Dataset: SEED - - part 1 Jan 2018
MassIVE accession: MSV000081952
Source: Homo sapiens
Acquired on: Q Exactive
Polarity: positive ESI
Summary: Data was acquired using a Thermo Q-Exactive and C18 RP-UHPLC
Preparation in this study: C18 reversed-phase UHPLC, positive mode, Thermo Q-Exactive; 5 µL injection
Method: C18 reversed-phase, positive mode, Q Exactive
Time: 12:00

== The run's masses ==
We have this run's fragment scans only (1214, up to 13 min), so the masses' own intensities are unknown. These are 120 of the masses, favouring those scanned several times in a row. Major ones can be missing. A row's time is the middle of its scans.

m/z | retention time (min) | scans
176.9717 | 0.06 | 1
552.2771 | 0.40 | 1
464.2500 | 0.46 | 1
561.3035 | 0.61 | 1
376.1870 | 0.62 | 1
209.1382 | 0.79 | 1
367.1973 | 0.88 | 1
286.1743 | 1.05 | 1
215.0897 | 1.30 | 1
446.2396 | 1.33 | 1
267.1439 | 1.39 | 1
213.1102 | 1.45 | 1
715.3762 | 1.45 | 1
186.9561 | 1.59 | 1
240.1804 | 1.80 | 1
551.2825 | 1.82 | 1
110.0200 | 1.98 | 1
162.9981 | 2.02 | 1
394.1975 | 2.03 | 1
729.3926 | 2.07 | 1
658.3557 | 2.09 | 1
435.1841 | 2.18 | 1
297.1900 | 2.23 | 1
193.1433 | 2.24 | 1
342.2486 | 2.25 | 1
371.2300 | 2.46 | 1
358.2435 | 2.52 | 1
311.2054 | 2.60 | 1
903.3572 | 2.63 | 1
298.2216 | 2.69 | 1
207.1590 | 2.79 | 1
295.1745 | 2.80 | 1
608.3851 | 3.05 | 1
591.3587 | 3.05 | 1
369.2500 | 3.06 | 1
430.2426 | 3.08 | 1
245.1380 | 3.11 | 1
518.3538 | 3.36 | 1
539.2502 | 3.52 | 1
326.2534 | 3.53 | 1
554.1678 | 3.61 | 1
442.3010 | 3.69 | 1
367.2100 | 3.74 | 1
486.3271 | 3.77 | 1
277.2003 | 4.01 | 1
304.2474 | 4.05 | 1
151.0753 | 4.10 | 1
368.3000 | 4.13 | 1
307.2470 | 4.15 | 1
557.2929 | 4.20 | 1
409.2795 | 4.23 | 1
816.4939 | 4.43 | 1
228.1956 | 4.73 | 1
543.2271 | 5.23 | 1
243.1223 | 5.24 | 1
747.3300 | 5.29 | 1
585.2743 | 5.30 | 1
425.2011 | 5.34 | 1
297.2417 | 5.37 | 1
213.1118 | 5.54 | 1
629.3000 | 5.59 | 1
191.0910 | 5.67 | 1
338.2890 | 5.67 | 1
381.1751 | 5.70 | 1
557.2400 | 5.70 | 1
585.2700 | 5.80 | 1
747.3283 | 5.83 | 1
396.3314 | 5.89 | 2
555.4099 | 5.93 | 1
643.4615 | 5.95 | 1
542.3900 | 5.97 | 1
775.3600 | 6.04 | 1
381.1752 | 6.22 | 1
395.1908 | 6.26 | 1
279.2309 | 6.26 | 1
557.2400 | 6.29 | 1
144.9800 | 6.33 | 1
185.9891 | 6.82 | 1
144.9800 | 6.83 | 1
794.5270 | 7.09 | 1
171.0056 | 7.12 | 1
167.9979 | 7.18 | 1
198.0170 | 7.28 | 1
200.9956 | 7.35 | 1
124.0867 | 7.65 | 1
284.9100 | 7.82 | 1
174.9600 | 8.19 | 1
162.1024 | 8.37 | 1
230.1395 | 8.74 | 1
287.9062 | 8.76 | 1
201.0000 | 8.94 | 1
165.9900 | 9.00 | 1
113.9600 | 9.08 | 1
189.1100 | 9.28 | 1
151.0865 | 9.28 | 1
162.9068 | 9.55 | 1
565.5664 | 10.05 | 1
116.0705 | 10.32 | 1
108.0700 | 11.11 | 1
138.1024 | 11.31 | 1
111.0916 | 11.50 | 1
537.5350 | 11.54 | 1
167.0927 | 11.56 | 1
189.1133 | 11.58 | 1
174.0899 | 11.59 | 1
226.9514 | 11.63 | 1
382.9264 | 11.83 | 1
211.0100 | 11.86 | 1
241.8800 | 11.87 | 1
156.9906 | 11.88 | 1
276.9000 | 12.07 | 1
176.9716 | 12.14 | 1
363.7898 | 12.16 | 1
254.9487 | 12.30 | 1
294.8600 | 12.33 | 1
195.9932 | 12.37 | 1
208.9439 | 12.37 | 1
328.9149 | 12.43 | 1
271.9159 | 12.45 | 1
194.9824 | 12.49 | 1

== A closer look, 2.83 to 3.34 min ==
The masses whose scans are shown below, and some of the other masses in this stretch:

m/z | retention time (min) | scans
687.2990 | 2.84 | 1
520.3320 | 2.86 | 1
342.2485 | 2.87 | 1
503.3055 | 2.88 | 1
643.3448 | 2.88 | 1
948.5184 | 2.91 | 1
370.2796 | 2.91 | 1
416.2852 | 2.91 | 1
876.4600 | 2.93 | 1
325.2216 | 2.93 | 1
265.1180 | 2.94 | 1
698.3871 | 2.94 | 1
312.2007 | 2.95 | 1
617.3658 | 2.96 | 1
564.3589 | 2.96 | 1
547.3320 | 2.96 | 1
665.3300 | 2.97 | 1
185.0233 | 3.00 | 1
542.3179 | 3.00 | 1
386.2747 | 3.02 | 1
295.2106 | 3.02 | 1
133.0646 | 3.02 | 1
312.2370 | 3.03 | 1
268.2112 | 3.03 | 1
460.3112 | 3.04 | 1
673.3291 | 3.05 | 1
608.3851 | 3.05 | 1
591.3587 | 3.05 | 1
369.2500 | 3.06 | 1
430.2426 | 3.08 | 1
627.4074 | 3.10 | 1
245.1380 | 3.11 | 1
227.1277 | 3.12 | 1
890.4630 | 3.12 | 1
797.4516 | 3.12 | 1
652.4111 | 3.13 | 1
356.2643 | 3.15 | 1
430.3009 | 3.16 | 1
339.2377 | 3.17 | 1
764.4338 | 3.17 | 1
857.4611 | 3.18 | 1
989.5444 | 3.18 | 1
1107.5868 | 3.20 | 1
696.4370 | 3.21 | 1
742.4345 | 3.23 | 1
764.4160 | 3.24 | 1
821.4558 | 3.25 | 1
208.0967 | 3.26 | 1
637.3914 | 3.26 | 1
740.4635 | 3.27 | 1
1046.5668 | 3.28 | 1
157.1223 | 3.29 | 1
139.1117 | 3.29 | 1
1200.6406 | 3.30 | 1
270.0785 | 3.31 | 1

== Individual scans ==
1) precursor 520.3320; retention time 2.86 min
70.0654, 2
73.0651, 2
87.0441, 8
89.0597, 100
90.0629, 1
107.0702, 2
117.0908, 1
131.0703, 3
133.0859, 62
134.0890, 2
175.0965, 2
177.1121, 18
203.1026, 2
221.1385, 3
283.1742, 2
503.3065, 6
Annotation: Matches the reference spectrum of undecaethylene glycol. Formula C22H46O12, ion [M+NH4]+, structure OCCOCCOCCOCCOCCOCCOCCOCCOCCOCCOCCO.
Fragment ions:
- 503.3065 = C22H47O12+ (loss of NH3)
- 221.1385 = C10H21O5+ (piece *CCOCCOCCOCCOCCO)
- 177.1121 = C8H17O4+ (piece *CCOCCOCCOCCO)
- 175.0965 = C8H15O4+
- 133.0859 = C6H13O3+ (piece *CCOCCOCCO)
- 131.0703 = C6H11O3+
- 89.0597 = C4H9O2+ (piece *CCOCCO)
- 87.0441 = C4H7O2+
- 73.0651 = C4H9O+

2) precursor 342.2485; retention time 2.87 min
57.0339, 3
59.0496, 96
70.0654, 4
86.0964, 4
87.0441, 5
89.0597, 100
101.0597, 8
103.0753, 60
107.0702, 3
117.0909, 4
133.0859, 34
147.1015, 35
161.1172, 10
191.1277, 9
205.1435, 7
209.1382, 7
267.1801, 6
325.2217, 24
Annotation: C15H36NO7+; most likely C15H32O7 as [M+NH4]+. No structure assigned. (p = 0.99).
Structure candidates for C15H32O7 [M+NH4]+, most likely first:
- CCOCCOCCOCCOCCOCCOCCOC, p=11%
- COCCOCCCOCCOCCOCCOCCOC (in silico), p=8%
- OCCCOCCCOCCCOCCOCCOCCO (in silico), p=3%
- other, p=78%
Fragment ions:
- 325.2217 = C15H33O7+ (loss of NH3)
- 267.1801 = C12H27O6+ (loss of C3H9NO)
- 209.1382 = C9H21O5+
- 161.1172 = C8H17O3+
- 147.1015 = C7H15O3+
- 133.0859 = C6H13O3+
- 117.0909 = C6H13O2+
- 103.0753 = C5H11O2+
- 101.0597 = C5H9O2+
- 89.0597 = C4H9O2+
- 87.0441 = C4H7O2+
- 59.0496 = C3H7O+

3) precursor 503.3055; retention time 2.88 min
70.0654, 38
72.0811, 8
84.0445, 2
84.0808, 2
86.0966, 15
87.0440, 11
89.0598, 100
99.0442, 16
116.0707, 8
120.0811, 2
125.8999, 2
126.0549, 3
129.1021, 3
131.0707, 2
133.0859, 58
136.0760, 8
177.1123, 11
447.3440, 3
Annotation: Appears at about the same time as scan 1, and the two masses fit one molecule, C22H46O12, as [M+NH4]+ there and [M+H]+ here. From this scan alone: Low-mass fragments fit 136.0760 C8H10NO+, 133.0859 C6H13O3+, 116.0707 C5H10NO2+, 99.0442 C5H7O2+, 89.0598 C4H9O2+, 87.0440 C4H7O2+, 86.0966 C5H12N+, 72.0811 C4H10N+, 70.0654 C4H8N+. Possible markers: 133.0859 (polyethylene glycol unit), 89.0598 (polyethylene glycol unit), 86.0966 (leucine or isoleucine immonium).

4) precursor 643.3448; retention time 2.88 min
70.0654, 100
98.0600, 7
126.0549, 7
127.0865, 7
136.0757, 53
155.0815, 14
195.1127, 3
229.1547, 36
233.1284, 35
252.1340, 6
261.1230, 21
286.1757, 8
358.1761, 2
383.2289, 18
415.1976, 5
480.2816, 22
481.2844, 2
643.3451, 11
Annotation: C32H47N6O8+; most likely C32H46N6O8 as [M+H]+. No structure assigned. (p = 1.00).
Structure candidates for C32H46N6O8 [M+H]+, most likely first:
- CCC(C)C(NC(=O)C1CCCN1C(=O)CNC(=O)C1CCCN1C(=O)C1CCCN1C(=O)C(N)Cc1ccc(O)cc1)C(=O)O (in silico), p=9%
- CC(C)CC(NC(=O)C1CCCN1C(=O)CNC(=O)C1CCCN1C(=O)C1CCCN1C(=O)C(N)Cc1ccc(O)cc1)C(=O)O (in silico), p=7%
- other, p=84%
Fragment ions:
- 643.3451 = C32H47N6O8+ precursor
- 480.2816 = C23H38N5O6+
- 415.1976 = C21H27N4O5+
- 383.2289 = C18H31N4O5+
- 286.1757 = C13H24N3O4+
- 261.1230 = C14H17N2O3+
- 252.1340 = C12H18N3O3+
- 233.1284 = C13H17N2O2+
- 229.1547 = C11H21N2O3+
- 155.0815 = C7H11N2O2+
- 136.0757 = C8H10NO+
- 127.0865 = C6H11N2O+
- 126.0549 = C6H8NO2+
- 98.0600 = C5H8NO+
- 70.0654 = C4H8N+

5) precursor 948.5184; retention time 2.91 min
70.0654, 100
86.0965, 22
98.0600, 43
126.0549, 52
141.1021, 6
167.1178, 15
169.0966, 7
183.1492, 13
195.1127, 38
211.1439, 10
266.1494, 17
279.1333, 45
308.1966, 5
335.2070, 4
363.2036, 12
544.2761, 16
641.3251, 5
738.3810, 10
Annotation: Low-mass fragments fit 167.1178 C9H15N2O+, 141.1021 C7H13N2O+, 126.0549 C6H8NO2+, 98.0600 C5H8NO+, 86.0965 C5H12N+, 70.0654 C4H8N+. Possible markers: 86.0965 (leucine or isoleucine immonium), 70.0654 (proline immonium).

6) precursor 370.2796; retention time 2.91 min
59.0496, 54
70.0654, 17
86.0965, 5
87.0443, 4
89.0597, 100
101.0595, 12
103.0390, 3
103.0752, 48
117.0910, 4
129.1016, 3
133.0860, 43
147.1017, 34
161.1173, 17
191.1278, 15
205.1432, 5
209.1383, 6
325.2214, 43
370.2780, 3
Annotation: Tentative composition C17H40NO7+. (p = 0.64).
Structure candidates for C17H36O7 [M+NH4]+, most likely first:
- CCCCOCCOCCOCCOCCOCCOCCOC, p=19%
- COCCOCCOCCOCCOCCOCCOC(C)(C)C, p=3%
- other, p=78%
Fragment ions:
- 370.2780 = C17H40NO7+ precursor
- 325.2214 = C15H33O7+ (loss of C2H7N)
- 209.1383 = C9H21O5+
- 191.1278 = C9H19O4+
- 161.1173 = C8H17O3+
- 147.1017 = C7H15O3+
- 133.0860 = C6H13O3+
- 117.0910 = C6H13O2+
- 103.0752 = C5H11O2+
- 101.0595 = C5H9O2+
- 89.0597 = C4H9O2+
- 59.0496 = C3H7O+

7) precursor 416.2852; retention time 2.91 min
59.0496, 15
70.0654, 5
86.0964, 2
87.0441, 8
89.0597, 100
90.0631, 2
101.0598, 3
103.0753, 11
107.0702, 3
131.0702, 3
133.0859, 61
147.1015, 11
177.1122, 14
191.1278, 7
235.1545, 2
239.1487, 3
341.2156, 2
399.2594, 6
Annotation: C18H42NO9+; most likely C18H38O9 as [M+NH4]+. No structure assigned. (p = 0.99).
Structure candidates for C18H38O9 [M+NH4]+, most likely first:
- CC(O)COC(C)COCCOCCOCCOCCOCCOCCO (in silico), p=13%
- COCCOCCOCCOCCOCCOCCOCCOCCCO, p=5%
- COCCOCCOCCOCCOCCOCCOCCOCCOC, p=5%
- CC(CO)OCC(C)OCCOCCOCCOCCOCCOCCO (in silico), p=3%
- other, p=74%
Fragment ions:
- 399.2594 = C18H39O9+ (loss of NH3)
- 191.1278 = C9H19O4+
- 177.1122 = C8H17O4+
- 147.1015 = C7H15O3+
- 133.0859 = C6H13O3+
- 103.0753 = C5H11O2+
- 89.0597 = C4H9O2+
- 87.0441 = C4H7O2+
- 59.0496 = C3H7O+

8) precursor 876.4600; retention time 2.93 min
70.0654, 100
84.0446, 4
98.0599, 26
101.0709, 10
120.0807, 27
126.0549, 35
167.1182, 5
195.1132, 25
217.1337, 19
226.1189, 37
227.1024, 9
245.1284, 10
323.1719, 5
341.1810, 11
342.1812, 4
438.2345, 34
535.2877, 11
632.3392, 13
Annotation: Tentative composition C44H62N9O10+. (p = 0.66).
Fragment ions:
- 342.1812 = C19H24N3O3+
- 245.1284 = C14H17N2O2+
- 227.1024 = C10H15N2O4+
- 226.1189 = C10H16N3O3+
- 217.1337 = C13H17N2O+
- 195.1132 = C10H15N2O2+
- 167.1182 = C9H15N2O+
- 126.0549 = C6H8NO2+
- 120.0807 = C8H10N+
- 101.0709 = C4H9N2O+
- 98.0599 = C5H8NO+
- 70.0654 = C4H8N+

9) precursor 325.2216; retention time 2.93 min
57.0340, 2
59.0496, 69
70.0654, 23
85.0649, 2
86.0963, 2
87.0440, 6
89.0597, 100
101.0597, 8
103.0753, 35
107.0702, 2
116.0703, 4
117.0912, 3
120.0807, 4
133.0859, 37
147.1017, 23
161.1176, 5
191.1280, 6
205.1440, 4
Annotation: Appears at about the same time as scan 2, and the two masses fit one molecule, C15H32O7, as [M+NH4]+ there and [M+H]+ here. From this scan alone: Low-mass fragments fit 147.1017 C7H15O3+, 133.0859 C6H13O3+, 103.0753 C5H11O2+, 101.0597 C5H9O2+, 89.0597 C4H9O2+, 87.0440 C4H7O2+, 70.0654 C4H8N+, 59.0496 C3H7O+. Possible markers: 133.0859 (polyethylene glycol unit), 89.0597 (polyethylene glycol unit), 70.0654 (proline immonium).

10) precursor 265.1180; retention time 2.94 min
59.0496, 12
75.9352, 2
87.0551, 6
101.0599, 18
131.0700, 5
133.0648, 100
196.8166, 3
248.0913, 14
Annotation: The ion is C13H17N2O4+. (p = 0.98). Likely class: Carboxylic acids and derivatives.
Fragment ions:
- 248.0913 = C13H14NO4+ (loss of NH3)
- 133.0648 = C9H9O+
- 131.0700 = C6H11O3+
- 101.0599 = C5H9O2+
- 87.0551 = C3H7N2O+
- 59.0496 = C3H7O+

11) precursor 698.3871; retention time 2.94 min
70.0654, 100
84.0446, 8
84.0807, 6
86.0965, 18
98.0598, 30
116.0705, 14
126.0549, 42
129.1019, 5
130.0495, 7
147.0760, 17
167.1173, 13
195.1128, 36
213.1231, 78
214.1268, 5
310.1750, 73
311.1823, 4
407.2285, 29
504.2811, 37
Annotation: Tentatively O=C(O)C1CCCN1C(=O)C1CCCN1C(=O)C1CCCN1C(=O)C1CCCN1C(=O)C1CCCN1C(=O)C1CCCN1C(=O)C1CCCN1 or a related isomer (C35H51N7O8, [M+H]+). (p = 0.52).
Structure candidates for C35H51N7O8 [M+H]+, most likely first:
- O=C(O)C1CCCN1C(=O)C1CCCN1C(=O)C1CCCN1C(=O)C1CCCN1C(=O)C1CCCN1C(=O)C1CCCN1C(=O)C1CCCN1, p=42%
- other, p=58%
Fragment ions:
- 504.2811 = C25H38N5O6+
- 407.2285 = C20H31N4O5+
- 310.1750 = C15H24N3O4+
- 213.1231 = C10H17N2O3+
- 195.1128 = C10H15N2O2+
- 167.1173 = C9H15N2O+
- 147.0760 = C5H11N2O3+
- 130.0495 = C5H8NO3+
- 129.1019 = C6H13N2O+
- 126.0549 = C6H8NO2+
- 116.0705 = C5H10NO2+
- 98.0598 = C5H8NO+
- 86.0965 = C5H12N+
- 84.0807 = C5H10N+
- 84.0446 = C4H6NO+
- 70.0654 = C4H8N+

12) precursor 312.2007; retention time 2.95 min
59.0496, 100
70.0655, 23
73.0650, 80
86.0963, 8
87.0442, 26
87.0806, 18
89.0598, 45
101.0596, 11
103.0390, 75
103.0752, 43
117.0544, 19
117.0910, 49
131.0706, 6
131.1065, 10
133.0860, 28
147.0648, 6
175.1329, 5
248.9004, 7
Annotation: Tentative composition C13H30NO7+. This spectrum alone may not be enough to confirm it. (p = 0.53).
Fragment ions:
- 175.1329 = C9H19O3+
- 147.0648 = C6H11O4+
- 133.0860 = C6H13O3+
- 131.1065 = C7H15O2+
- 131.0706 = C6H11O3+
- 117.0910 = C6H13O2+
- 117.0544 = C5H9O3+
- 103.0752 = C5H11O2+
- 103.0390 = C4H7O3+
- 101.0596 = C5H9O2+
- 89.0598 = C4H9O2+
- 87.0806 = C5H11O+
- 87.0442 = C4H7O2+
- 73.0650 = C4H9O+
- 59.0496 = C3H7O+

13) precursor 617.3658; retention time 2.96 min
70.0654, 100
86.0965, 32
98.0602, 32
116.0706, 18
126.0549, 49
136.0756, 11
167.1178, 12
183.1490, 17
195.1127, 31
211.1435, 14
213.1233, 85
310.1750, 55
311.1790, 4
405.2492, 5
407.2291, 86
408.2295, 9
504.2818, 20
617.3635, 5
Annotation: C31H49N6O7+; most likely C31H48N6O7 as [M+H]+. No structure assigned. (p = 0.99).
Structure candidates for C31H48N6O7 [M+H]+, most likely first:
- CC(C)CC(N)C(=O)N1CCCC1C(=O)N1CCCC1C(=O)N1CCCC1C(=O)N1CCCC1C(=O)N1CCCC1C(=O)O, p=23%
- CCC(C)C(N)C(=O)N1CCCC1C(=O)N1CCCC1C(=O)N1CCCC1C(=O)N1CCCC1C(=O)N1CCCC1C(=O)O (in silico), p=12%
- other, p=65%
Fragment ions:
- 617.3635 = C31H49N6O7+ precursor
- 504.2818 = C25H38N5O6+
- 407.2291 = C20H31N4O5+
- 405.2492 = C21H33N4O4+
- 310.1750 = C15H24N3O4+
- 213.1233 = C10H17N2O3+
- 211.1435 = C11H19N2O2+
- 195.1127 = C10H15N2O2+
- 183.1490 = C10H19N2O+
- 167.1178 = C9H15N2O+
- 136.0756 = C8H10NO+
- 126.0549 = C6H8NO2+
- 116.0706 = C5H10NO2+
- 98.0602 = C5H8NO+
- 86.0965 = C5H12N+
- 70.0654 = C4H8N+

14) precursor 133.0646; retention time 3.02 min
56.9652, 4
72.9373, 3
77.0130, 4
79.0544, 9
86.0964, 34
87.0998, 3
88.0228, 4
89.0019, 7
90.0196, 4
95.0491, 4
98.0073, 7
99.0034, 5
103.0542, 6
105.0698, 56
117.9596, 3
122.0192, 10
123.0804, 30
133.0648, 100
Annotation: Precursor loses CO to 105.0698, CH2O to 103.0542. Low-mass fragments fit 105.0698 C8H9+, 103.0542 C8H7+, 86.0964 C5H12N+, 79.0544 C6H7+. Possible markers: 86.0964 (leucine or isoleucine immonium).

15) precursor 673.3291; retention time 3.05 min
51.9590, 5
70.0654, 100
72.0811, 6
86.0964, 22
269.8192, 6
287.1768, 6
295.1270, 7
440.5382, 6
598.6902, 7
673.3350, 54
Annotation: Tentative composition C34H46N6NaO7+. This ion alone may not settle the call. (p = 0.65).
Fragment ions:
- 673.3350 = C34H46N6NaO7+ precursor
- 86.0964 = C5H12N+
- 72.0811 = C4H10N+
- 70.0654 = C4H8N+

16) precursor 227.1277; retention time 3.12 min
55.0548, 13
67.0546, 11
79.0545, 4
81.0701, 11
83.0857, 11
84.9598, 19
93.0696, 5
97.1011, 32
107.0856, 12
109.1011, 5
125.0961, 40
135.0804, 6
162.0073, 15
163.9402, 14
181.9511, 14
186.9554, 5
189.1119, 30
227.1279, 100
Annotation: Tentative composition C12H19O4+. (p = 0.72).
Fragment ions:
- 227.1279 = C12H19O4+ precursor
- 189.1119 = C9H17O4+ (loss of C3H2)
- 135.0804 = C9H11O+ (loss of C3H8O3)
- 125.0961 = C8H13O+
- 109.1011 = C8H13+
- 107.0856 = C8H11+
- 97.1011 = C7H13+
- 93.0696 = C7H9+
- 83.0857 = C6H11+
- 81.0701 = C6H9+
- 79.0545 = C6H7+
- 67.0546 = C5H7+
- 55.0548 = C4H7+

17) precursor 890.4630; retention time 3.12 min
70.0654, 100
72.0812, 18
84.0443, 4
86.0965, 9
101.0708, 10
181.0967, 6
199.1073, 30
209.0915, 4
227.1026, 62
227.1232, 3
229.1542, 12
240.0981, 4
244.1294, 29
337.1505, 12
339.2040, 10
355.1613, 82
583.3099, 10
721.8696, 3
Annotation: Low-mass fragments fit 101.0708 C4H9N2O+, 86.0965 C5H12N+, 72.0812 C4H10N+, 70.0654 C4H8N+. Possible markers: 70.0654 (proline immonium).

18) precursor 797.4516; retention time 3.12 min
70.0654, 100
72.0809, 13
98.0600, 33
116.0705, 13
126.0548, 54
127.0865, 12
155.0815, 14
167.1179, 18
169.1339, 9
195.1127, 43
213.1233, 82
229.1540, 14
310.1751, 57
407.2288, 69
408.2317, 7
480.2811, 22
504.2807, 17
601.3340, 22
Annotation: C40H61N8O9+; most likely C40H60N8O9 as [M+H]+. No structure assigned. (p = 0.82).
Fragment ions:
- 504.2807 = C25H38N5O6+
- 480.2811 = C23H38N5O6+
- 310.1751 = C15H24N3O4+
- 229.1540 = C11H21N2O3+
- 213.1233 = C10H17N2O3+
- 195.1127 = C10H15N2O2+
- 169.1339 = C9H17N2O+
- 167.1179 = C9H15N2O+
- 155.0815 = C7H11N2O2+
- 127.0865 = C6H11N2O+
- 126.0548 = C6H8NO2+
- 116.0705 = C5H10NO2+
- 98.0600 = C5H8NO+
- 72.0809 = C4H10N+
- 70.0654 = C4H8N+

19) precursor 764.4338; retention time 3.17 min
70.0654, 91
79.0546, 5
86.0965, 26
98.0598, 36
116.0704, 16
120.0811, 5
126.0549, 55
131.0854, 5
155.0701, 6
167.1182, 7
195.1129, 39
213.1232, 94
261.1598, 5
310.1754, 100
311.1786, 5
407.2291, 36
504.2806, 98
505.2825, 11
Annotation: Tentative composition C40H58N7O8+. (p = 0.54).
Fragment ions:
- 504.2806 = C25H38N5O6+
- 407.2291 = C20H31N4O5+
- 310.1754 = C15H24N3O4+
- 261.1598 = C15H21N2O2+
- 213.1232 = C10H17N2O3+
- 195.1129 = C10H15N2O2+
- 167.1182 = C9H15N2O+
- 155.0701 = C8H11O3+
- 131.0854 = C10H11+
- 126.0549 = C6H8NO2+
- 120.0811 = C8H10N+
- 116.0704 = C5H10NO2+
- 98.0598 = C5H8NO+
- 86.0965 = C5H12N+
- 79.0546 = C6H7+
- 70.0654 = C4H8N+

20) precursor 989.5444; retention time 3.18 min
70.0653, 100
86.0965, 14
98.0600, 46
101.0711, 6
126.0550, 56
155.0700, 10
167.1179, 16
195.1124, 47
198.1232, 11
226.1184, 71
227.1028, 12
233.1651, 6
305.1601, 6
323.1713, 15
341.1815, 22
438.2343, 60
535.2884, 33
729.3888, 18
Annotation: Tentative composition C50H73N10O11+. (p = 0.58).
Fragment ions:
- 233.1651 = C14H21N2O+
- 226.1184 = C10H16N3O3+
- 198.1232 = C9H16N3O2+
- 195.1124 = C10H15N2O2+
- 167.1179 = C9H15N2O+
- 155.0700 = C8H11O3+
- 126.0550 = C6H8NO2+
- 101.0711 = C4H9N2O+
- 98.0600 = C5H8NO+
- 86.0965 = C5H12N+
- 70.0653 = C4H8N+

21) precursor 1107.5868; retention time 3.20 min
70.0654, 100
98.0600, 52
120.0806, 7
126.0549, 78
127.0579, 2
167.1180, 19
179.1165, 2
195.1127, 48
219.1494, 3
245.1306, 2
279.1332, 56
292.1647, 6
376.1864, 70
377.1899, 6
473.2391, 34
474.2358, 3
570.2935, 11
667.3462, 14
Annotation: Low-mass fragments fit 167.1180 C9H15N2O+, 126.0549 C6H8NO2+, 120.0806 C8H10N+, 98.0600 C5H8NO+, 70.0654 C4H8N+. Possible markers: 70.0654 (proline immonium).

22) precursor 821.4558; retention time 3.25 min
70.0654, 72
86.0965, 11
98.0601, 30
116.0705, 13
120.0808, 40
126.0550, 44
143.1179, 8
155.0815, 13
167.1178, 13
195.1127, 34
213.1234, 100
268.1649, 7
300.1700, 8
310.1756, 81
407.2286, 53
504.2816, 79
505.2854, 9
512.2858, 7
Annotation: C42H61N8O9+; most likely C42H60N8O9 as [M+H]+. No structure assigned. (p = 0.82).
Fragment ions:
- 504.2816 = C25H38N5O6+
- 310.1756 = C15H24N3O4+
- 300.1700 = C17H22N3O2+
- 268.1649 = C13H22N3O3+
- 213.1234 = C10H17N2O3+
- 195.1127 = C10H15N2O2+
- 167.1178 = C9H15N2O+
- 155.0815 = C7H11N2O2+
- 143.1179 = C7H15N2O+
- 126.0550 = C6H8NO2+
- 120.0808 = C8H10N+
- 116.0705 = C5H10NO2+
- 98.0601 = C5H8NO+
- 86.0965 = C5H12N+
- 70.0654 = C4H8N+

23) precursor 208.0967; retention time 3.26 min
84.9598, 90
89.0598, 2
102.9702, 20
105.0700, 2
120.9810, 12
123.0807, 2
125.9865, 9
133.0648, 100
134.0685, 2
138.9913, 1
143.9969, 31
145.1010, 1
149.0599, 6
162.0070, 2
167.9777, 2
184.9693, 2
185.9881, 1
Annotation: The ion is C11H14NO3+. Much of the strong signal is not assigned to this ion.

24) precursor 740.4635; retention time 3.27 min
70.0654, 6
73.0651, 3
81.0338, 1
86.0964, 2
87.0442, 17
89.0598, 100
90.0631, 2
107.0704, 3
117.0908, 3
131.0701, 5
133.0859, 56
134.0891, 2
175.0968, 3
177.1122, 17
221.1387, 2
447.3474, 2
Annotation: Likely HO-PEG16-OH, OCCOCCOCCOCCOCCOCCOCCOCCOCCOCCOCCOCCOCCOCCOCCOCCO (C32H66O17, [M+NH4]+). (p = 0.84).
Structure candidates for C32H66O17 [M+NH4]+, most likely first:
- HO-PEG16-OH, OCCOCCOCCOCCOCCOCCOCCOCCOCCOCCOCCOCCOCCOCCOCCOCCO, p=84%
- other, p=16%
Fragment ions:
- 177.1122 = C8H17O4+ (piece *CCOCCOCCOCCO)
- 133.0859 = C6H13O3+ (piece *CCOCCOCCO)
- 131.0701 = C6H11O3+
- 89.0598 = C4H9O2+ (piece *CCOCCO)
- 87.0442 = C4H7O2+

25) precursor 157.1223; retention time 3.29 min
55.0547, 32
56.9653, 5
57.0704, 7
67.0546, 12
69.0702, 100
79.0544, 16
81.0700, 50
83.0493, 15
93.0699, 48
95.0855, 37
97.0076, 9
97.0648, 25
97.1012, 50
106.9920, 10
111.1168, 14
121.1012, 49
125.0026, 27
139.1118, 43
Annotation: Tentatively Delta-nonalactone, CCCCC1CCCC(=O)O1 or a related isomer (C9H16O2, [M+H]+). (p = 0.50).
Structure candidates for C9H16O2 [M+H]+, most likely first:
- Delta-nonalactone, CCCCC1CCCC(=O)O1, p=28%
- -Nonanolactone, CCCCCC1CCC(=O)O1, p=14%
- 3-Methyl-4-octanolide, CCCCC1OC(=O)CC1C, p=5%
- 4-Hydroxynonenal, CCCCCC(O)C=CC=O, p=3%
- other, p=50%
Fragment ions:
- 139.1118 = C9H15O+ (loss of H2O)
- 121.1012 = C9H13+ (loss of 2 H2O)
- 111.1168 = C8H15+ (loss of CH2O2)
- 97.1012 = C7H13+ (loss of C2H4O2)
- 97.0648 = C6H9O+ (loss of C3H8O)
- 95.0855 = C7H11+ (loss of C2H6O2)
- 93.0699 = C7H9+
- 83.0493 = C5H7O+ (loss of C4H10O)
- 81.0700 = C6H9+ (loss of C3H8O2)
- 79.0544 = C6H7+
- 69.0702 = C5H9+ (loss of C4H8O2)
- 67.0546 = C5H7+ (loss of C4H10O2)
- 57.0704 = C4H9+
- 55.0547 = C4H7+

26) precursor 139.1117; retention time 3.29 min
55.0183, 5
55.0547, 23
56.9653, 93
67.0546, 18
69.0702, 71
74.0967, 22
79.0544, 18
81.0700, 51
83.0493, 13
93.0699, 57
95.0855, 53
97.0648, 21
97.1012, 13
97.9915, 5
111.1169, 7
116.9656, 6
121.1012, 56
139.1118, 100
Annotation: Comes out with scan 25, and together they fit one molecule, C9H16O2, as [M+H]+ there and [M+H-H2O]+ here. So this ion is probably C9H15O+.
Structure candidates, most likely first:
- Trans,cis-2,6-Nonadienal, CCC=CCCC=CC=O as [M+H]+, p=10%
- 4-Hydroxynonenal, CCCCCC(O)C=CC=O as [M+H-H2O]+, p=5%
- 2-prop-2-enylcyclohexan-1-one, C=CCC1CCCCC1=O as [M+H]+, p=3%
- other, p=82%
Fragment ions:
- 139.1118 = C9H15O+ precursor
- 121.1012 = C9H13+ (loss of H2O)
- 111.1169 = C8H15+ (loss of CO)
- 97.1012 = C7H13+ (loss of C2H2O)
- 97.0648 = C6H9O+ (loss of C3H6)
- 95.0855 = C7H11+ (loss of C2H4O)
- 93.0699 = C7H9+ (loss of C2H6O)
- 83.0493 = C5H7O+ (loss of C4H8)
- 81.0700 = C6H9+ (loss of C3H6O)
- 79.0544 = C6H7+ (loss of C3H8O)
- 69.0702 = C5H9+ (loss of C4H6O)
- 67.0546 = C5H7+ (loss of C4H8O)
- 55.0547 = C4H7+ (loss of C5H8O)
- 55.0183 = C3H3O+ (loss of C6H12)

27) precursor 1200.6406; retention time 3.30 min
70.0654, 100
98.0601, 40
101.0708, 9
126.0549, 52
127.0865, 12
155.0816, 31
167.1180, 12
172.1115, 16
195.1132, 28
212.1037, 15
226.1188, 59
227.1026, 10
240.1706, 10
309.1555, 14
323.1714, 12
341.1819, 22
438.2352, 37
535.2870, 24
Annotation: Tentative composition C59H86N13O14+. (p = 0.53).
Fragment ions:
- 240.1706 = C12H22N3O2+
- 227.1026 = C10H15N2O4+
- 226.1188 = C10H16N3O3+
- 212.1037 = C9H14N3O3+
- 195.1132 = C10H15N2O2+
- 172.1115 = C12H14N+
- 167.1180 = C9H15N2O+
- 155.0816 = C7H11N2O2+
- 127.0865 = C6H11N2O+
- 126.0549 = C6H8NO2+
- 101.0708 = C4H9N2O+
- 98.0601 = C5H8NO+
- 70.0654 = C4H8N+

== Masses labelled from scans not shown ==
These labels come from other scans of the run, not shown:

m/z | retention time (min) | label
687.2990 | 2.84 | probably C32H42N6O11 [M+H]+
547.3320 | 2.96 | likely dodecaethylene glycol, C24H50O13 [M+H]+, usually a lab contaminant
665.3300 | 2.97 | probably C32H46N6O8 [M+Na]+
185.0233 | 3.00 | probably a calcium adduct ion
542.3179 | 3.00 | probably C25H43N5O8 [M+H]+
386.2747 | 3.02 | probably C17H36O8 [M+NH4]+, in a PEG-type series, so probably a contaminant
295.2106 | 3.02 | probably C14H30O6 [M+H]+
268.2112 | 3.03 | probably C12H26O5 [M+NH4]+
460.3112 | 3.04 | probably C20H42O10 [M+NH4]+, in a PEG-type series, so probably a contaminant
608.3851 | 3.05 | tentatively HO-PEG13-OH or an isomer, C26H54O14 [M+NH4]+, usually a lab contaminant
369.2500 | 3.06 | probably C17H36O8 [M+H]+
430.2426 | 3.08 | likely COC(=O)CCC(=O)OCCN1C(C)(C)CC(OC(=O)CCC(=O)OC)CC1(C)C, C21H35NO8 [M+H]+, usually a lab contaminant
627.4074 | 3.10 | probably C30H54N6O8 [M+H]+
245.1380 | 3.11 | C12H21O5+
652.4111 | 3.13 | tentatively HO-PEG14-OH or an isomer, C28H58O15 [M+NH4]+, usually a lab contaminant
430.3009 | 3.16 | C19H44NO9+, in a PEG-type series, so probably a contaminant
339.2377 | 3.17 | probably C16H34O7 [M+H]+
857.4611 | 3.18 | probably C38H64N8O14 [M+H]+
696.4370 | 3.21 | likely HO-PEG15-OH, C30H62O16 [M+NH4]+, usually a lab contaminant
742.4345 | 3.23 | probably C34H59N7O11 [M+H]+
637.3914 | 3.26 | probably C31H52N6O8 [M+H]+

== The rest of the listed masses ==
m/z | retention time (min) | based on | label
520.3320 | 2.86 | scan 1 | putatively undecaethylene glycol, C22H46O12 [M+NH4]+, usually a lab contaminant
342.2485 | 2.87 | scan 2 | probably C15H32O7 [M+NH4]+, in a PEG-type series, so probably a contaminant
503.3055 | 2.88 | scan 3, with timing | probably [M+H]+ of the molecule that gives 520.3320 (putatively undecaethylene glycol), usually a lab contaminant
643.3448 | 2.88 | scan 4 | probably C32H46N6O8 [M+H]+
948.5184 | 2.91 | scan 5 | not assigned
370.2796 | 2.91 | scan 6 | tentatively C17H40NO7+
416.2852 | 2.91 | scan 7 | probably C18H38O9 [M+NH4]+, in a PEG-type series, so probably a contaminant
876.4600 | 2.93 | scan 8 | tentatively C44H62N9O10+
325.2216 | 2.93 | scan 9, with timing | probably [M+H]+ of the molecule that gives 342.2485 (C15H32O7), in a PEG-type series, so probably a contaminant
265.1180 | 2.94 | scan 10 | C13H17N2O4+
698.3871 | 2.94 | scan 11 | tentatively O=C(O)C1CCCN1C(=O)C1CCCN1C(=O)C1CCCN1C(=O)C1CCCN1C(=O)C1CCCN1C(=O)C1CCCN1C(=O)C1CCCN1 or an isomer, C35H51N7O8 [M+H]+
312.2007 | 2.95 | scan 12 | tentatively C13H30NO7+
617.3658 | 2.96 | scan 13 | probably C31H48N6O7 [M+H]+
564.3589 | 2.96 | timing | probably [M+NH4]+ of the molecule that gives 547.3320 (likely dodecaethylene glycol), usually a lab contaminant
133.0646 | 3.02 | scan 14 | not assigned
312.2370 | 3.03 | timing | probably [M+NH4]+ of the molecule that gives 295.2106 (C14H30O6)
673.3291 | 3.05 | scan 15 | tentatively C34H46N6NaO7+
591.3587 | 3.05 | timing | probably [M+H]+ of the molecule that gives 608.3851 (tentatively HO-PEG13-OH or an isomer), usually a lab contaminant
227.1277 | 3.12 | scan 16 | tentatively C12H19O4+
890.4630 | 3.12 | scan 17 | not assigned
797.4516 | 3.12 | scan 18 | probably C40H60N8O9 [M+H]+
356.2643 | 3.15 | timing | probably [M+NH4]+ of the molecule that gives 339.2377 (C16H34O7)
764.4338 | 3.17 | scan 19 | tentatively C40H58N7O8+
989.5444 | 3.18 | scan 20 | tentatively C50H73N10O11+
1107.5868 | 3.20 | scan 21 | not assigned
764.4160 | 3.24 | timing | probably [M+Na]+ of the molecule that gives 742.4345 (C34H59N7O11)
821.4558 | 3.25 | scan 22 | probably C42H60N8O9 [M+H]+
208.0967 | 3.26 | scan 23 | probably C11H14NO3+ (the spectrum may be mixed)
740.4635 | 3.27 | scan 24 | likely HO-PEG16-OH, C32H66O17 [M+NH4]+, usually a lab contaminant
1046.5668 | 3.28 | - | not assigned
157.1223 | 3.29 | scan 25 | tentatively Delta-nonalactone or an isomer, C9H16O2 [M+H]+
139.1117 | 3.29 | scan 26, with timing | probably [M+H-H2O]+ of the molecule that gives 157.1223 (tentatively Delta-nonalactone or an isomer)
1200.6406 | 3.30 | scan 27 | tentatively C59H86N13O14+
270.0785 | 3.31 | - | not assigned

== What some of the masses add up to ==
- At 2.86 min, 2 masses probably come from one molecule, putatively undecaethylene glycol (C22H46O12), usually a lab contaminant: 520.3320 [M+NH4]+ and 503.3055 [M+H]+.
- At 2.87 min, 2 masses probably come from one molecule, C15H32O7, in a PEG-type series, so probably a contaminant: 342.2485 [M+NH4]+ and 325.2216 [M+H]+.
- At 2.96 min, 2 masses probably come from one molecule, likely dodecaethylene glycol (C24H50O13), usually a lab contaminant: 547.3320 [M+H]+ and 564.3589 [M+NH4]+.
- At 3.02 min, 2 masses probably come from one molecule, C14H30O6: 295.2106 [M+H]+ and 312.2370 [M+NH4]+.
- At 3.05 min, 2 masses probably come from one molecule, tentatively HO-PEG13-OH or an isomer (C26H54O14), usually a lab contaminant: 608.3851 [M+NH4]+ and 591.3587 [M+H]+.
- At 3.17 min, 2 masses probably come from one molecule, C16H34O7: 339.2377 [M+H]+ and 356.2643 [M+NH4]+.
- At 3.23 min, 2 masses probably come from one molecule, C34H59N7O11: 742.4345 [M+H]+ and 764.4160 [M+Na]+.
- At 3.29 min, 2 masses probably come from one molecule, tentatively Delta-nonalactone or an isomer (C9H16O2): 157.1223 [M+H]+ and 139.1117 [M+H-H2O]+.